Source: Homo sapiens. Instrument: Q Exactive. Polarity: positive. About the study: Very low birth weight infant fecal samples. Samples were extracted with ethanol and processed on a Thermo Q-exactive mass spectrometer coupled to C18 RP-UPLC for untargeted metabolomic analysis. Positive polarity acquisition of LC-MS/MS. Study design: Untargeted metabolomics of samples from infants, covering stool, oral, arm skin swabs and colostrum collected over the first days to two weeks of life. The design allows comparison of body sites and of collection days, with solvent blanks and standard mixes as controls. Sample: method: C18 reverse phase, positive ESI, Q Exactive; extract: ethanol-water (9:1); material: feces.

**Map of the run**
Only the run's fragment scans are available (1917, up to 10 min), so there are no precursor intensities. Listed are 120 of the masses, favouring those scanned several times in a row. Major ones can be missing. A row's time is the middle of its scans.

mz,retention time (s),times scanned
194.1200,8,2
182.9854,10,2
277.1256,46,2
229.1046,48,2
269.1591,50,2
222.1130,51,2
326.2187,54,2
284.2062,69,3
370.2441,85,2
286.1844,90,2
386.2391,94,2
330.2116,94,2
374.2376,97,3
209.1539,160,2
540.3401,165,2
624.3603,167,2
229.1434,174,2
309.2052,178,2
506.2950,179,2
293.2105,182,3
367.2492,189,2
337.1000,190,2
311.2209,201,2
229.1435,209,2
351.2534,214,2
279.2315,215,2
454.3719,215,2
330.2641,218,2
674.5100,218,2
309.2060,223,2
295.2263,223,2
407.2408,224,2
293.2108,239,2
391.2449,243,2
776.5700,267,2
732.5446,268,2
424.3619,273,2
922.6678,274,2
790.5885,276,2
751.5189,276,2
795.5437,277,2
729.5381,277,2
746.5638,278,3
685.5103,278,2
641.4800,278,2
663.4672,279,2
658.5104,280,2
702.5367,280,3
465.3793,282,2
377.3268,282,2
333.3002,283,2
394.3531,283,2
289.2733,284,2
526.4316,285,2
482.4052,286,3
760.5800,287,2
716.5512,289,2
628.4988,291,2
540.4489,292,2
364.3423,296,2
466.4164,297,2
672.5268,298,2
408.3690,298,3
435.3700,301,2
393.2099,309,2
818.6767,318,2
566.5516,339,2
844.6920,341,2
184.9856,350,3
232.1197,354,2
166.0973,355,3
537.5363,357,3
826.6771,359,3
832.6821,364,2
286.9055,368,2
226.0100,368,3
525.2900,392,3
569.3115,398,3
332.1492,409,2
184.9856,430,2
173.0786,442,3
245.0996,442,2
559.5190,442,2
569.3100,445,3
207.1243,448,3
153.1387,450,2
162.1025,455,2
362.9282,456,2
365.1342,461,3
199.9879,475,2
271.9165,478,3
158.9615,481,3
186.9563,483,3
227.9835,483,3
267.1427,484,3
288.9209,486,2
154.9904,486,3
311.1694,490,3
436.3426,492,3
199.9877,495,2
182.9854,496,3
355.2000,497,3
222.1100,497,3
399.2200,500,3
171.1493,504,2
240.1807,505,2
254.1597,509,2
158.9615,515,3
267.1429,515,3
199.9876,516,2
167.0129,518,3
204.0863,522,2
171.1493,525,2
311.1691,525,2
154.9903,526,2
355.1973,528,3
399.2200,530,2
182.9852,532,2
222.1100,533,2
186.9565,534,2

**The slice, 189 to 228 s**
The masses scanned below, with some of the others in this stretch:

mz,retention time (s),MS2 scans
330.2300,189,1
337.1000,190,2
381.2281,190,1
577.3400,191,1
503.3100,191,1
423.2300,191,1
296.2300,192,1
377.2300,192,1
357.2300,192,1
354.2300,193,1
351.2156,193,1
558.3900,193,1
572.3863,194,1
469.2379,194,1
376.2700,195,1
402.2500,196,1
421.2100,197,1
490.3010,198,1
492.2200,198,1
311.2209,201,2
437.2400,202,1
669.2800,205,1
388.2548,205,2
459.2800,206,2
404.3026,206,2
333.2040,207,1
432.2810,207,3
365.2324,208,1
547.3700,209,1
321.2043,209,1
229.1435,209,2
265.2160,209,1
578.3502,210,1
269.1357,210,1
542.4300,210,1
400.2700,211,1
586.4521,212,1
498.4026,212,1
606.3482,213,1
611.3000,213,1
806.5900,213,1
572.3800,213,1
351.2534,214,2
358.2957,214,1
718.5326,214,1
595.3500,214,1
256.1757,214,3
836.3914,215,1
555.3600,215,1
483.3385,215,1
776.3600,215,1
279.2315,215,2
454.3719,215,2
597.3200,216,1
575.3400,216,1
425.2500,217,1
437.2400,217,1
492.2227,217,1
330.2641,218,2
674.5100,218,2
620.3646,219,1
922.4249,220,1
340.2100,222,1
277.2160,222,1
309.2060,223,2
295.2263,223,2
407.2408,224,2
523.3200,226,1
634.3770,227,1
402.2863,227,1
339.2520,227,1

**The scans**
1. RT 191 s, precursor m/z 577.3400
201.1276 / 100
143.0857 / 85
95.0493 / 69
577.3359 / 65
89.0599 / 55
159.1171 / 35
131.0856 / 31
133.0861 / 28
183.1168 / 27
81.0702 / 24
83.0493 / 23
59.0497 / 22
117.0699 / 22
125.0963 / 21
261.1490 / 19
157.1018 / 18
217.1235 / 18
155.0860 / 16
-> Tentative composition C32H49O9+. This scan alone may not settle the call. (p = 0.90).
Peaks: 59.0497 C3H7O+; 81.0702 C6H9+; 83.0493 C5H7O+; 95.0493 C6H7O+; 117.0699 C9H9+; 125.0963 C8H13O+; 131.0856 C10H11+; 143.0857 C11H11+; 155.0860 C12H11+; 157.1018 C12H13+; 159.1171 C12H15+; 183.1168 C14H15+; 201.1276 C14H17O+; 217.1235 C14H17O2+; 261.1490 C16H21O3+; 577.3359 C32H49O9+ (precursor)

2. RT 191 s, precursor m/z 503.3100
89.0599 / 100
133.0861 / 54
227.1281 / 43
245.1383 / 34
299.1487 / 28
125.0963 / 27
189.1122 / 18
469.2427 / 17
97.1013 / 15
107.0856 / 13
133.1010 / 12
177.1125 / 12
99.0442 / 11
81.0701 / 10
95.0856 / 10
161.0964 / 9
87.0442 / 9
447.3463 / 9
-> Tentative composition C22H47O12+. This ion alone may not settle the call. (p = 0.60).
Peaks: 81.0701 C6H9+; 87.0442 C4H7O2+; 89.0599 C4H9O2+; 95.0856 C7H11+; 97.1013 C7H13+; 99.0442 C5H7O2+; 107.0856 C8H11+; 125.0963 C8H13O+; 161.0964 C11H13O+; 189.1122 C9H17O4+; 227.1281 C12H19O4+; 245.1383 C12H21O5+

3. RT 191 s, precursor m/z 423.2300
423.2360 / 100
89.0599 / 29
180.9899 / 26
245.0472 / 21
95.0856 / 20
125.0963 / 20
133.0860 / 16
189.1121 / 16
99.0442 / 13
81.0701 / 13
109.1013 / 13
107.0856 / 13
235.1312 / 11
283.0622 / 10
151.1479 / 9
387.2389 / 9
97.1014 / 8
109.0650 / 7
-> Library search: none. Formula: undetermined. Fragments with one fitting formula: 151.1479 C11H19+, 109.1013 C8H13+, 107.0856 C8H11+, 97.1014 C7H13+, 95.0856 C7H11+, 89.0599 C4H9O2+, 81.0701 C6H9+. Possible markers: 89.0599 (polyethylene glycol unit).

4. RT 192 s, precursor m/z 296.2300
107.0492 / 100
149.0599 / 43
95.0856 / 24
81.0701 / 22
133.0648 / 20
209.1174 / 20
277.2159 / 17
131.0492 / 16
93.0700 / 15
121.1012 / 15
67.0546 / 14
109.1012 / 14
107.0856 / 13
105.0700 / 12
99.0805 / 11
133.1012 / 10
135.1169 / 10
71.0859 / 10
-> Tentative composition C18H31O3+. The selected precursor is its M+1 isotope peak. (p = 0.70)

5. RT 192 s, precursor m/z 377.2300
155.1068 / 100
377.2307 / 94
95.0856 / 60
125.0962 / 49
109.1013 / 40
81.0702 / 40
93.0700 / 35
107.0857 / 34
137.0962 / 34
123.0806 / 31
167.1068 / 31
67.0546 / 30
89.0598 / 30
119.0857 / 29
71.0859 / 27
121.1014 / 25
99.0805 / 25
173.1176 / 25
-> Tentative composition C22H33O5+. This scan alone may not settle the call. (p = 0.73).
Peaks: 67.0546 C5H7+; 71.0859 C5H11+; 81.0702 C6H9+; 93.0700 C7H9+; 95.0856 C7H11+; 99.0805 C6H11O+; 107.0857 C8H11+; 109.1013 C8H13+; 119.0857 C9H11+; 121.1014 C9H13+; 123.0806 C8H11O+; 125.0962 C8H13O+; 137.0962 C9H13O+; 155.1068 C9H15O2+; 167.1068 C10H15O2+; 173.1176 C9H17O3+; 377.2307 C22H33O5+ (precursor)

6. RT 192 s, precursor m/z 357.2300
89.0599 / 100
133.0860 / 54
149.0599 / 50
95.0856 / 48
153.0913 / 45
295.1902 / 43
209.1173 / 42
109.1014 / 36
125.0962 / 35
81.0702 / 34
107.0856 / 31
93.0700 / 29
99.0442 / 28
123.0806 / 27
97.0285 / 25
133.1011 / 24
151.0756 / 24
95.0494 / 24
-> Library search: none. Formula: undetermined. Fragments with one fitting formula: 109.1014 C8H13+, 107.0856 C8H11+, 95.0856 C7H11+, 93.0700 C7H9+, 89.0599 C4H9O2+, 81.0702 C6H9+. Possible markers: 89.0599 (polyethylene glycol unit).

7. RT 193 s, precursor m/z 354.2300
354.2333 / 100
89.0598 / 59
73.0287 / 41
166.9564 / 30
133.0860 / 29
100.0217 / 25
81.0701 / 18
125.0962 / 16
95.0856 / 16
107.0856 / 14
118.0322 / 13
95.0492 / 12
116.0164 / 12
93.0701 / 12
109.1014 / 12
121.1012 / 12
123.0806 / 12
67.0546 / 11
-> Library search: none. Formula: undetermined. Fragments with one fitting formula: 121.1012 C9H13+, 109.1014 C8H13+, 107.0856 C8H11+, 95.0856 C7H11+, 93.0701 C7H9+, 89.0598 C4H9O2+, 81.0701 C6H9+, 73.0287 C3H5O2+, 67.0546 C5H7+. Possible markers: 89.0598 (polyethylene glycol unit).

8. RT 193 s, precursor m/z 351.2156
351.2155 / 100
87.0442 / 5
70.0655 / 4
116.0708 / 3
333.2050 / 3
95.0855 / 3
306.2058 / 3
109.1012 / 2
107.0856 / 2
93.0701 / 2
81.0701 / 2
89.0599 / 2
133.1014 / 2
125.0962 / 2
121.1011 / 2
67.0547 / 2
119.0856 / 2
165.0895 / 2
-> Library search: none. Formula: undetermined. Mass differences fit H2O to 333.2050. Fragments with one fitting formula: 121.1011 C9H13+, 119.0856 C9H11+, 116.0708 C5H10NO2+, 109.1012 C8H13+, 107.0856 C8H11+, 95.0855 C7H11+, 93.0701 C7H9+, 89.0599 C4H9O2+, 87.0442 C4H7O2+, 81.0701 C6H9+, 70.0655 C4H8N+, 67.0547 C5H7+. Possible markers: 89.0599 (polyethylene glycol unit), 70.0655 (proline immonium).

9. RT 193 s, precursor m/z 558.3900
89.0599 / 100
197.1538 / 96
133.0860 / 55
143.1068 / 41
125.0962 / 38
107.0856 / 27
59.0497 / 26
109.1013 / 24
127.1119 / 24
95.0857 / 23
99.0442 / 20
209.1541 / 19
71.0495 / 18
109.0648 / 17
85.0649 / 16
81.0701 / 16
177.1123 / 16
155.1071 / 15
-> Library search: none. Ranked ion formulas (unconfirmed): C30H57NO6P+ 0.34. Fragments with one fitting formula: 109.1013 C8H13+, 107.0856 C8H11+, 95.0857 C7H11+, 89.0599 C4H9O2+, 81.0701 C6H9+, 59.0497 C3H7O+. Possible markers: 89.0599 (polyethylene glycol unit).

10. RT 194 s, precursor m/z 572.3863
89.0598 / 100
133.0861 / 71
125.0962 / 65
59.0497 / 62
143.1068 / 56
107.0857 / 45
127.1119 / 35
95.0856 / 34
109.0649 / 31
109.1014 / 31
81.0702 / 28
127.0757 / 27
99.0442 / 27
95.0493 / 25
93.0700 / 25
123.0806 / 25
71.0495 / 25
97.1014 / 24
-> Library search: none. Formula: undetermined. Fragments with one fitting formula: 109.1014 C8H13+, 107.0857 C8H11+, 97.1014 C7H13+, 95.0856 C7H11+, 93.0700 C7H9+, 89.0598 C4H9O2+, 81.0702 C6H9+, 59.0497 C3H7O+. Possible markers: 89.0598 (polyethylene glycol unit).

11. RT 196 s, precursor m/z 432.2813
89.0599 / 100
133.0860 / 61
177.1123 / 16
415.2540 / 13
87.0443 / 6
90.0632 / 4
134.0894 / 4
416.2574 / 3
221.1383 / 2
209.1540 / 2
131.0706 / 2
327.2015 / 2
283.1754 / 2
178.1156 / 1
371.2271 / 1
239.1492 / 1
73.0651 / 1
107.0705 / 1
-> [M+NH4]+ of C18H38O10, probably Nonaethylene glycol, OCCOCCOCCOCCOCCOCCOCCOCCOCCO. (p = 0.88). Class: Organooxygen compounds.
Peaks: 87.0443 C4H7O2+; 89.0599 C4H9O2+; 415.2540 C18H39O10+ (NH3 lost)
Possible structures for C18H38O10 [M+NH4]+ (probability): Nonaethylene glycol, OCCOCCOCCOCCOCCOCCOCCOCCOCCO: 0.88; not listed: 0.12

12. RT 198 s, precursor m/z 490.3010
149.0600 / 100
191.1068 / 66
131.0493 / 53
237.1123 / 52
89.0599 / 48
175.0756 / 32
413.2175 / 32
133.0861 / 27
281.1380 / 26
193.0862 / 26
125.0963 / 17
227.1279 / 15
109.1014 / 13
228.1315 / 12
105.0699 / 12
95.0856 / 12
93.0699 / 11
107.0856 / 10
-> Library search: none. Formula: undetermined. Fragments with one fitting formula: 109.1014 C8H13+, 107.0856 C8H11+, 105.0699 C8H9+, 95.0856 C7H11+, 93.0699 C7H9+, 89.0599 C4H9O2+. Possible markers: 89.0599 (polyethylene glycol unit).

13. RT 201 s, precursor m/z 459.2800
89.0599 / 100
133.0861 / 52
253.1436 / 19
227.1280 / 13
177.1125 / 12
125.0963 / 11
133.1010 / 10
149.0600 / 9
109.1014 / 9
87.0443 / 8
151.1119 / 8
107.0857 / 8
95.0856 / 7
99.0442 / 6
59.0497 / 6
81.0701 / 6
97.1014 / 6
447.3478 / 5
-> [M+H]+ of C20H42O11, probably decaethylene glycol, OCCOCCOCCOCCOCCOCCOCCOCCOCCOCCO. (p = 0.82). Class: Organooxygen compounds.
Peaks: 59.0497 C3H7O+; 81.0701 C6H9+; 87.0443 C4H7O2+; 89.0599 C4H9O2+; 95.0856 C7H11+; 97.1014 C7H13+; 99.0442 C5H7O2+; 107.0857 C8H11+; 109.1014 C8H13+; 125.0963 C8H13O+; 149.0600 C9H9O2+; 151.1119 C10H15O+; 227.1280 C12H19O4+
Possible structures for C20H42O11 [M+H]+ (probability): decaethylene glycol, OCCOCCOCCOCCOCCOCCOCCOCCOCCOCCO: 0.82; not listed: 0.18

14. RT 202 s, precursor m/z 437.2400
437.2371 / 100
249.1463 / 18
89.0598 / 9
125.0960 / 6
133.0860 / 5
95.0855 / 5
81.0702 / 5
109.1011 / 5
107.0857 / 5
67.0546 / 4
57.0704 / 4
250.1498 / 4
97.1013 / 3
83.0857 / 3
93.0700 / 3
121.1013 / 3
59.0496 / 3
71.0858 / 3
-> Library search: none. Ranked ion formulas (unconfirmed): C21H33N4O6+ 0.09. Fragments with one fitting formula: 121.1013 C9H13+, 109.1011 C8H13+, 107.0857 C8H11+, 97.1013 C7H13+, 95.0855 C7H11+, 93.0700 C7H9+, 89.0598 C4H9O2+, 83.0857 C6H11+, 81.0702 C6H9+, 71.0858 C5H11+, 67.0546 C5H7+, 59.0496 C3H7O+, 57.0704 C4H9+. Possible markers: 89.0598 (polyethylene glycol unit).

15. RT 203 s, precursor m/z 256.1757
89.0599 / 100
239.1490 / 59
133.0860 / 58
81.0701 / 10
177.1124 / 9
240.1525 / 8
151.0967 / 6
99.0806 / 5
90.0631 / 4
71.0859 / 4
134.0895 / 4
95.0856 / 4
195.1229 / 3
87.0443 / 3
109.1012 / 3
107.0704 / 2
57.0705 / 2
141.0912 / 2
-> [M+NH4]+ of C10H22O6, probably pentaethylene glycol, OCCOCCOCCOCCOCCO. (p = 0.89). Class: Organooxygen compounds.
Peaks: 71.0859 C5H11+; 81.0701 C6H9+; 89.0599 C4H9O2+; 99.0806 C6H11O+; 151.0967 C6H15O4+; 239.1490 C10H23O6+ (NH3 lost)
Possible structures for C10H22O6 [M+NH4]+ (probability): pentaethylene glycol, OCCOCCOCCOCCOCCO: 0.89; not listed: 0.11

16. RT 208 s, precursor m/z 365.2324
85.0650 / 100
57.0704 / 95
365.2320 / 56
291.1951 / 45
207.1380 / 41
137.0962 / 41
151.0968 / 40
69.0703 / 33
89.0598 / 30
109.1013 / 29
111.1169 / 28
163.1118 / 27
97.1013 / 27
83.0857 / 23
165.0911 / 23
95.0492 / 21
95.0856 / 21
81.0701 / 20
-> Ion formula C21H33O5+; adduct and structure open. This scan alone may not settle the call. (p = 0.95).
Peaks: 57.0704 C4H9+; 69.0703 C5H9+; 81.0701 C6H9+; 83.0857 C6H11+; 85.0650 C5H9O+; 95.0492 C6H7O+; 95.0856 C7H11+; 97.1013 C7H13+; 109.1013 C8H13+; 111.1169 C8H15+; 137.0962 C9H13O+; 151.0968 C6H15O4+; 163.1118 C11H15O+; 165.0911 C10H13O2+; 207.1380 C13H19O2+; 291.1951 C18H27O3+ (C3H6O2 lost); 365.2320 C21H33O5+ (precursor)

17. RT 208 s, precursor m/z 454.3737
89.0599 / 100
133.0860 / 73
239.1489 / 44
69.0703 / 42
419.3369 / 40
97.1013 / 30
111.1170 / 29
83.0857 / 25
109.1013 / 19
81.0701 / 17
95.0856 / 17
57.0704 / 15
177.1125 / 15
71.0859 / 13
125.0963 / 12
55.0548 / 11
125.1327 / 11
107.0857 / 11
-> C23H52NO7+; most likely C23H48O7 as [M+NH4]+. No structure assigned. (p = 0.83).
Peaks: 55.0548 C4H7+; 57.0704 C4H9+; 69.0703 C5H9+; 71.0859 C5H11+; 81.0701 C6H9+; 83.0857 C6H11+; 89.0599 C4H9O2+; 95.0856 C7H11+; 97.1013 C7H13+; 107.0857 C8H11+; 109.1013 C8H13+; 111.1170 C8H15+; 125.0963 C8H13O+; 125.1327 C9H17+; 239.1489 C10H23O6+; 419.3369 C23H47O6+ (H2O + NH3 lost)

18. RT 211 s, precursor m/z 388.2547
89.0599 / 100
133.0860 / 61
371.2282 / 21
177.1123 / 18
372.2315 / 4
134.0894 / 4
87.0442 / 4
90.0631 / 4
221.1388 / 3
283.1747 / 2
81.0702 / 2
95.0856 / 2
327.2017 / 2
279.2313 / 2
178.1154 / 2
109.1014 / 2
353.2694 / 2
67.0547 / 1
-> [M+NH4]+ of C16H34O9, probably Octaethylene glycol, OCCOCCOCCOCCOCCOCCOCCOCCO. (p = 0.90). Class: Organooxygen compounds.
Peaks: 89.0599 C4H9O2+; 371.2282 C16H35O9+ (NH3 lost)
Possible structures for C16H34O9 [M+NH4]+ (probability): Octaethylene glycol, OCCOCCOCCOCCOCCOCCOCCOCCO: 0.90; not listed: 0.10

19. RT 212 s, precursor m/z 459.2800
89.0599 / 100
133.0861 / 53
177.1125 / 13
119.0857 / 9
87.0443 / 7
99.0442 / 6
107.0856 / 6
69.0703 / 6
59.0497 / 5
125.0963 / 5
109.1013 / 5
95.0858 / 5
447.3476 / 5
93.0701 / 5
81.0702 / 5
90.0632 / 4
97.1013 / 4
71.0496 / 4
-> [M+H]+ of C20H42O11, probably decaethylene glycol, OCCOCCOCCOCCOCCOCCOCCOCCOCCOCCO. (p = 0.73). Class: Organooxygen compounds.
Peaks: 59.0497 C3H7O+; 69.0703 C5H9+; 81.0702 C6H9+; 87.0443 C4H7O2+; 89.0599 C4H9O2+; 93.0701 C7H9+; 95.0858 C7H11+; 97.1013 C7H13+; 99.0442 C5H7O2+; 107.0856 C8H11+; 109.1013 C8H13+; 119.0857 C9H11+; 125.0963 C8H13O+
Possible structures for C20H42O11 [M+H]+ (probability): decaethylene glycol, OCCOCCOCCOCCOCCOCCOCCOCCOCCOCCO: 0.73; not listed: 0.27

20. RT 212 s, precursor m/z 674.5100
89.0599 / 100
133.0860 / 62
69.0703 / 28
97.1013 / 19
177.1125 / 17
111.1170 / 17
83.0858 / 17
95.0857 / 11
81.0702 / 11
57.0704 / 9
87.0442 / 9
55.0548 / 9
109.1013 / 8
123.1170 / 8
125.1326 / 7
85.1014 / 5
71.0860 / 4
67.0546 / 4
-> [M+NH4]+ of C33H68O12; a weak lead is CCCCCCCCCCCOCCOCCOCCOCCOCCOCCOCCOCCOCCOCCOCCO or something close to it. (p = 0.52).
Peaks: 55.0548 C4H7+; 57.0704 C4H9+; 67.0546 C5H7+; 69.0703 C5H9+; 71.0860 C5H11+; 81.0702 C6H9+; 83.0858 C6H11+; 85.1014 C6H13+; 87.0442 C4H7O2+; 89.0599 C4H9O2+; 95.0857 C7H11+; 97.1013 C7H13+; 109.1013 C8H13+; 111.1170 C8H15+; 123.1170 C9H15+; 125.1326 C9H17+

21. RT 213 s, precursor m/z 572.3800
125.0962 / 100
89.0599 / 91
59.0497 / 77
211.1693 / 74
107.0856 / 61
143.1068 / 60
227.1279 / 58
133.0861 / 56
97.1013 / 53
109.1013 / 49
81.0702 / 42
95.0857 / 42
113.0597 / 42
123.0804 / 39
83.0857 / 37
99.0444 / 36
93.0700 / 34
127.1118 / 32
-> C30H54NO9+; most likely C30H50O9 as [M+NH4]+. No structure assigned. This scan alone may not settle the call. (p = 0.76).
Peaks: 59.0497 C3H7O+; 81.0702 C6H9+; 83.0857 C6H11+; 89.0599 C4H9O2+; 93.0700 C7H9+; 95.0857 C7H11+; 97.1013 C7H13+; 99.0444 C5H7O2+; 107.0856 C8H11+; 109.1013 C8H13+; 113.0597 C6H9O2+; 123.0804 C8H11O+; 125.0962 C8H13O+; 127.1118 C8H15O+; 143.1068 C8H15O2+; 211.1693 C13H23O2+; 227.1279 C12H19O4+

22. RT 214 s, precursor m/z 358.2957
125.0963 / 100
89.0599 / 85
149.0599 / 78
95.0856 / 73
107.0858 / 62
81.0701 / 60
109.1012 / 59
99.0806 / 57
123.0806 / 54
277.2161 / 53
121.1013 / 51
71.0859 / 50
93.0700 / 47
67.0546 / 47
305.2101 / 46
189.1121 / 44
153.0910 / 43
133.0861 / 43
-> C20H40NO4+; most likely C20H36O4 as [M+NH4]+. No structure assigned. (p = 0.77).
Peaks: 67.0546 C5H7+; 71.0859 C5H11+; 81.0701 C6H9+; 93.0700 C7H9+; 95.0856 C7H11+; 99.0806 C6H11O+; 107.0858 C8H11+; 109.1012 C8H13+; 121.1013 C9H13+; 123.0806 C8H11O+; 125.0963 C8H13O+; 149.0599 C9H9O2+; 153.0910 C9H13O2+; 189.1121 C9H17O4+; 277.2161 C18H29O2+

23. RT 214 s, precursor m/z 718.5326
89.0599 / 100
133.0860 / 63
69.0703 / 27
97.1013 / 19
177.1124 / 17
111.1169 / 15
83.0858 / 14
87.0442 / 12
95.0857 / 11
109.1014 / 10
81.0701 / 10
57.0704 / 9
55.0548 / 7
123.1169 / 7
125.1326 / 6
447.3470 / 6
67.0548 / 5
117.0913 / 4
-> [M+NH4]+ of C35H72O13; a weak lead is CCCCCCCCCCCOCCOCCOCCOCCOCCOCCOCCOCCOCCOCCOCCOCCO or something close to it. (p = 0.52).
Peaks: 55.0548 C4H7+; 57.0704 C4H9+; 67.0548 C5H7+; 69.0703 C5H9+; 81.0701 C6H9+; 83.0858 C6H11+; 87.0442 C4H7O2+; 89.0599 C4H9O2+; 95.0857 C7H11+; 97.1013 C7H13+; 109.1014 C8H13+; 111.1169 C8H15+; 117.0913 C6H13O2+; 123.1169 C9H15+; 125.1326 C9H17+
Possible structures for C35H72O13 [M+NH4]+ (probability): CCCCCCCCCCCOCCOCCOCCOCCOCCOCCOCCOCCOCCOCCOCCOCCO: 0.24; not listed: 0.76

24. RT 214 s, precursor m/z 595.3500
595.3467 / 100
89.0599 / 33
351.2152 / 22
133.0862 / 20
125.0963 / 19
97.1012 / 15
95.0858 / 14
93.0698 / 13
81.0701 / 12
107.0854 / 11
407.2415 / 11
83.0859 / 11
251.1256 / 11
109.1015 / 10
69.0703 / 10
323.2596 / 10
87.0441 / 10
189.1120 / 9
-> Tentative composition C32H51O10+. This scan alone may not settle the call. (p = 0.60).
Peaks: 69.0703 C5H9+; 81.0701 C6H9+; 83.0859 C6H11+; 87.0441 C4H7O2+; 89.0599 C4H9O2+; 93.0698 C7H9+; 95.0858 C7H11+; 97.1012 C7H13+; 107.0854 C8H11+; 109.1015 C8H13+; 125.0963 C8H13O+; 189.1120 C9H17O4+; 323.2596 C20H35O3+; 351.2152 C20H31O5+; 407.2415 C23H35O6+; 595.3467 C32H51O10+ (precursor)

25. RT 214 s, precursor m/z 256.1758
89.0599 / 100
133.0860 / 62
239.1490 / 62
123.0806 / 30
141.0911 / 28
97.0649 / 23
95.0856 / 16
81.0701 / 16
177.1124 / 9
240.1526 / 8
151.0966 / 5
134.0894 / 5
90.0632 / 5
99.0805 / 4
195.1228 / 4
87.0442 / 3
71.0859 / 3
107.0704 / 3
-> [M+NH4]+ of C10H22O6, probably pentaethylene glycol, OCCOCCOCCOCCOCCO. (p = 0.86). Class: Organooxygen compounds.
Peaks: 81.0701 C6H9+; 89.0599 C4H9O2+; 95.0856 C7H11+; 97.0649 C6H9O+; 123.0806 C8H11O+; 141.0911 C8H13O2+; 151.0966 C6H15O4+; 239.1490 C10H23O6+ (NH3 lost)
Possible structures for C10H22O6 [M+NH4]+ (probability): pentaethylene glycol, OCCOCCOCCOCCOCCO: 0.86; not listed: 0.14

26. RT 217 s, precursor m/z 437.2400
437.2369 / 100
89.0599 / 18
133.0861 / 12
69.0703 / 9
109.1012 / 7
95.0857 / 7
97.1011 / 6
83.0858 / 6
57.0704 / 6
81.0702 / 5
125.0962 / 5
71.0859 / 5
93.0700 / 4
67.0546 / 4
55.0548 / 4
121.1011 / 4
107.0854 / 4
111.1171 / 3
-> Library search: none. Ranked ion formulas (unconfirmed): C20H37O10+ 0.22. Fragments with one fitting formula: 121.1011 C9H13+, 111.1171 C8H15+, 109.1012 C8H13+, 107.0854 C8H11+, 97.1011 C7H13+, 95.0857 C7H11+, 93.0700 C7H9+, 89.0599 C4H9O2+, 83.0858 C6H11+, 81.0702 C6H9+, 71.0859 C5H11+, 69.0703 C5H9+, 67.0546 C5H7+, 57.0704 C4H9+, 55.0548 C4H7+. Possible markers: 89.0599 (polyethylene glycol unit).

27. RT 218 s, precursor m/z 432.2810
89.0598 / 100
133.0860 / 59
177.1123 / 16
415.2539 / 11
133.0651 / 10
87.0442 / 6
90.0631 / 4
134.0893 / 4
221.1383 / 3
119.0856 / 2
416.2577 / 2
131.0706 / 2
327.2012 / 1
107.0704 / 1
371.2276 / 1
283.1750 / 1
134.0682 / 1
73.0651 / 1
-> [M+NH4]+ of C18H38O10, probably Nonaethylene glycol, OCCOCCOCCOCCOCCOCCOCCOCCOCCO. (p = 0.87). Class: Organooxygen compounds.
Peaks: 87.0442 C4H7O2+; 89.0598 C4H9O2+; 133.0651 C9H9O+; 415.2539 C18H39O10+ (NH3 lost)
Possible structures for C18H38O10 [M+NH4]+ (probability): Nonaethylene glycol, OCCOCCOCCOCCOCCOCCOCCOCCOCCO: 0.87; not listed: 0.13

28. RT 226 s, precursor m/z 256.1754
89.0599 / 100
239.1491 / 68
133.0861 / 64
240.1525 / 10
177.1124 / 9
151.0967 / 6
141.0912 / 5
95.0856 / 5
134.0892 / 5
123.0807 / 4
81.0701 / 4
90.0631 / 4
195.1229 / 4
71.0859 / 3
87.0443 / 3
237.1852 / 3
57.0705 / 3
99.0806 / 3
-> [M+NH4]+ of C10H22O6, probably pentaethylene glycol, OCCOCCOCCOCCOCCO. (p = 0.89). Class: Organooxygen compounds.
Peaks: 81.0701 C6H9+; 89.0599 C4H9O2+; 95.0856 C7H11+; 123.0807 C8H11O+; 141.0912 C8H13O2+; 151.0967 C6H15O4+; 239.1491 C10H23O6+ (NH3 lost)
Possible structures for C10H22O6 [M+NH4]+ (probability): pentaethylene glycol, OCCOCCOCCOCCOCCO: 0.89; not listed: 0.11

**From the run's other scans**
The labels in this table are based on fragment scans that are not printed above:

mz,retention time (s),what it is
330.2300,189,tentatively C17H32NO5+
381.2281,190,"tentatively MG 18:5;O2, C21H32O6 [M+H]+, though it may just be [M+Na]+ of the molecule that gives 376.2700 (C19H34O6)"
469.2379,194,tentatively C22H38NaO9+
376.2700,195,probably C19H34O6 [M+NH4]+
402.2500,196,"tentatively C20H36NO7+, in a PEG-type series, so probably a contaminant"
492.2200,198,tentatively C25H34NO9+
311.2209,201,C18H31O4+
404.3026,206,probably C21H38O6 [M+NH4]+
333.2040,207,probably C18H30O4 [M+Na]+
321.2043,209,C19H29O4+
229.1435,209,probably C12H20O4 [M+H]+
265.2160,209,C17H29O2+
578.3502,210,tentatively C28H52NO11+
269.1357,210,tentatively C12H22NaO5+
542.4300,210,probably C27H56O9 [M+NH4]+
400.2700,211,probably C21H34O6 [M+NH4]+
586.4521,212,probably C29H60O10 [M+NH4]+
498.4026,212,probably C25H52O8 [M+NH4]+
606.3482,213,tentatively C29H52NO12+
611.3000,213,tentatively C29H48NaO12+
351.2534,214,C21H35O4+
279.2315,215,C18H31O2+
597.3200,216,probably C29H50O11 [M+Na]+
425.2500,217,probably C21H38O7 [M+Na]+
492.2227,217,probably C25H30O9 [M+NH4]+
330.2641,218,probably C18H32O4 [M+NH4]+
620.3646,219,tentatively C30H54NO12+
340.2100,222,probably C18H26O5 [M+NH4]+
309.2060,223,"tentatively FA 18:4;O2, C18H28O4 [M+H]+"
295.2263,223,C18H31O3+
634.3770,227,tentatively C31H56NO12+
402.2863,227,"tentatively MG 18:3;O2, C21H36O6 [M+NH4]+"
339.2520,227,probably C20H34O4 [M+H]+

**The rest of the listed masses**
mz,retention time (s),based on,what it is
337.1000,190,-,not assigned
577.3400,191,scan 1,tentatively C32H49O9+
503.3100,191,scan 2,tentatively C22H47O12+
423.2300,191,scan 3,not assigned
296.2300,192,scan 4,perhaps an isotope peak of C18H31O3+
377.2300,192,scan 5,tentatively C22H33O5+
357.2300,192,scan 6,not assigned
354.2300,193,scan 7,not assigned
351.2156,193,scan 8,not assigned
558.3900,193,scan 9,not assigned
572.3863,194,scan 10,not assigned
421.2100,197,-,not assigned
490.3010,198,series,"likely an ethoxylated polymer, in a series 44.026 Da apart in neutral mass"
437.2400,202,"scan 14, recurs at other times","not assigned (perhaps background, or a peak's tail)"
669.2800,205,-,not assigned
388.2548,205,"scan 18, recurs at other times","likely Octaethylene glycol, C16H34O9 [M+NH4]+, usually a lab contaminant (perhaps background, or a peak's tail)"
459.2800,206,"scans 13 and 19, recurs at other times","likely decaethylene glycol, C20H42O11 [M+H]+, usually a lab contaminant (perhaps background, or a peak's tail)"
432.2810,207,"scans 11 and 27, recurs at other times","likely Nonaethylene glycol, C18H38O10 [M+NH4]+, usually a lab contaminant (perhaps background, or a peak's tail)"
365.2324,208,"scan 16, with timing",probably [M+H-H2O]+ of the molecule that gives 400.2700 (C21H34O6)
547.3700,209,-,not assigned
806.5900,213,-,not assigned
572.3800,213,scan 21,probably C30H50O9 [M+NH4]+
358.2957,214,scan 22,probably C20H36O4 [M+NH4]+
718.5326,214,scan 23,"tentatively CCCCCCCCCCCOCCOCCOCCOCCOCCOCCOCCOCCOCCOCCOCCOCCO or an isomer, C35H72O13 [M+NH4]+, usually a lab contaminant"
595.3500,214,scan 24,tentatively C32H51O10+
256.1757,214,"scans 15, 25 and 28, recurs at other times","likely pentaethylene glycol, C10H22O6 [M+NH4]+, usually a lab contaminant (perhaps background, or a peak's tail)"
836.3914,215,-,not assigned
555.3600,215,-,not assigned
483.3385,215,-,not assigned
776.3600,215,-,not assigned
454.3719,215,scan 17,probably C23H48O7 [M+NH4]+
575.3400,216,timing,probably [M+H]+ of the molecule that gives 597.3200 (C29H50O11)
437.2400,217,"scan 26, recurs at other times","not assigned (perhaps background, or a peak's tail)"
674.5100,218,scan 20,"tentatively CCCCCCCCCCCOCCOCCOCCOCCOCCOCCOCCOCCOCCOCCOCCO or an isomer, C33H68O12 [M+NH4]+, usually a lab contaminant"
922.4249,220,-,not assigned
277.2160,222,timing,probably [M+H-2H2O]+ of the molecule that gives 330.2641 (C18H32O4)
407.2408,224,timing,probably [M+Na]+ of the molecule that gives 402.2863 (tentatively MG 18:3;O2)
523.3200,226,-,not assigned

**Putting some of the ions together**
- At 211 s, 2 masses probably come from one molecule, C21H34O6: 400.2700 [M+NH4]+ and 365.2324 [M+H-H2O]+.
- At 216 s, 2 masses probably come from one molecule, C29H50O11: 597.3200 [M+Na]+ and 575.3400 [M+H]+.
- At 218 s, 2 masses probably come from one molecule, C18H32O4: 330.2641 [M+NH4]+ and 277.2160 [M+H-2H2O]+.
- At 227 s, 2 masses probably come from one molecule, tentatively MG 18:3;O2 (C21H36O6): 402.2863 [M+NH4]+ and 407.2408 [M+Na]+.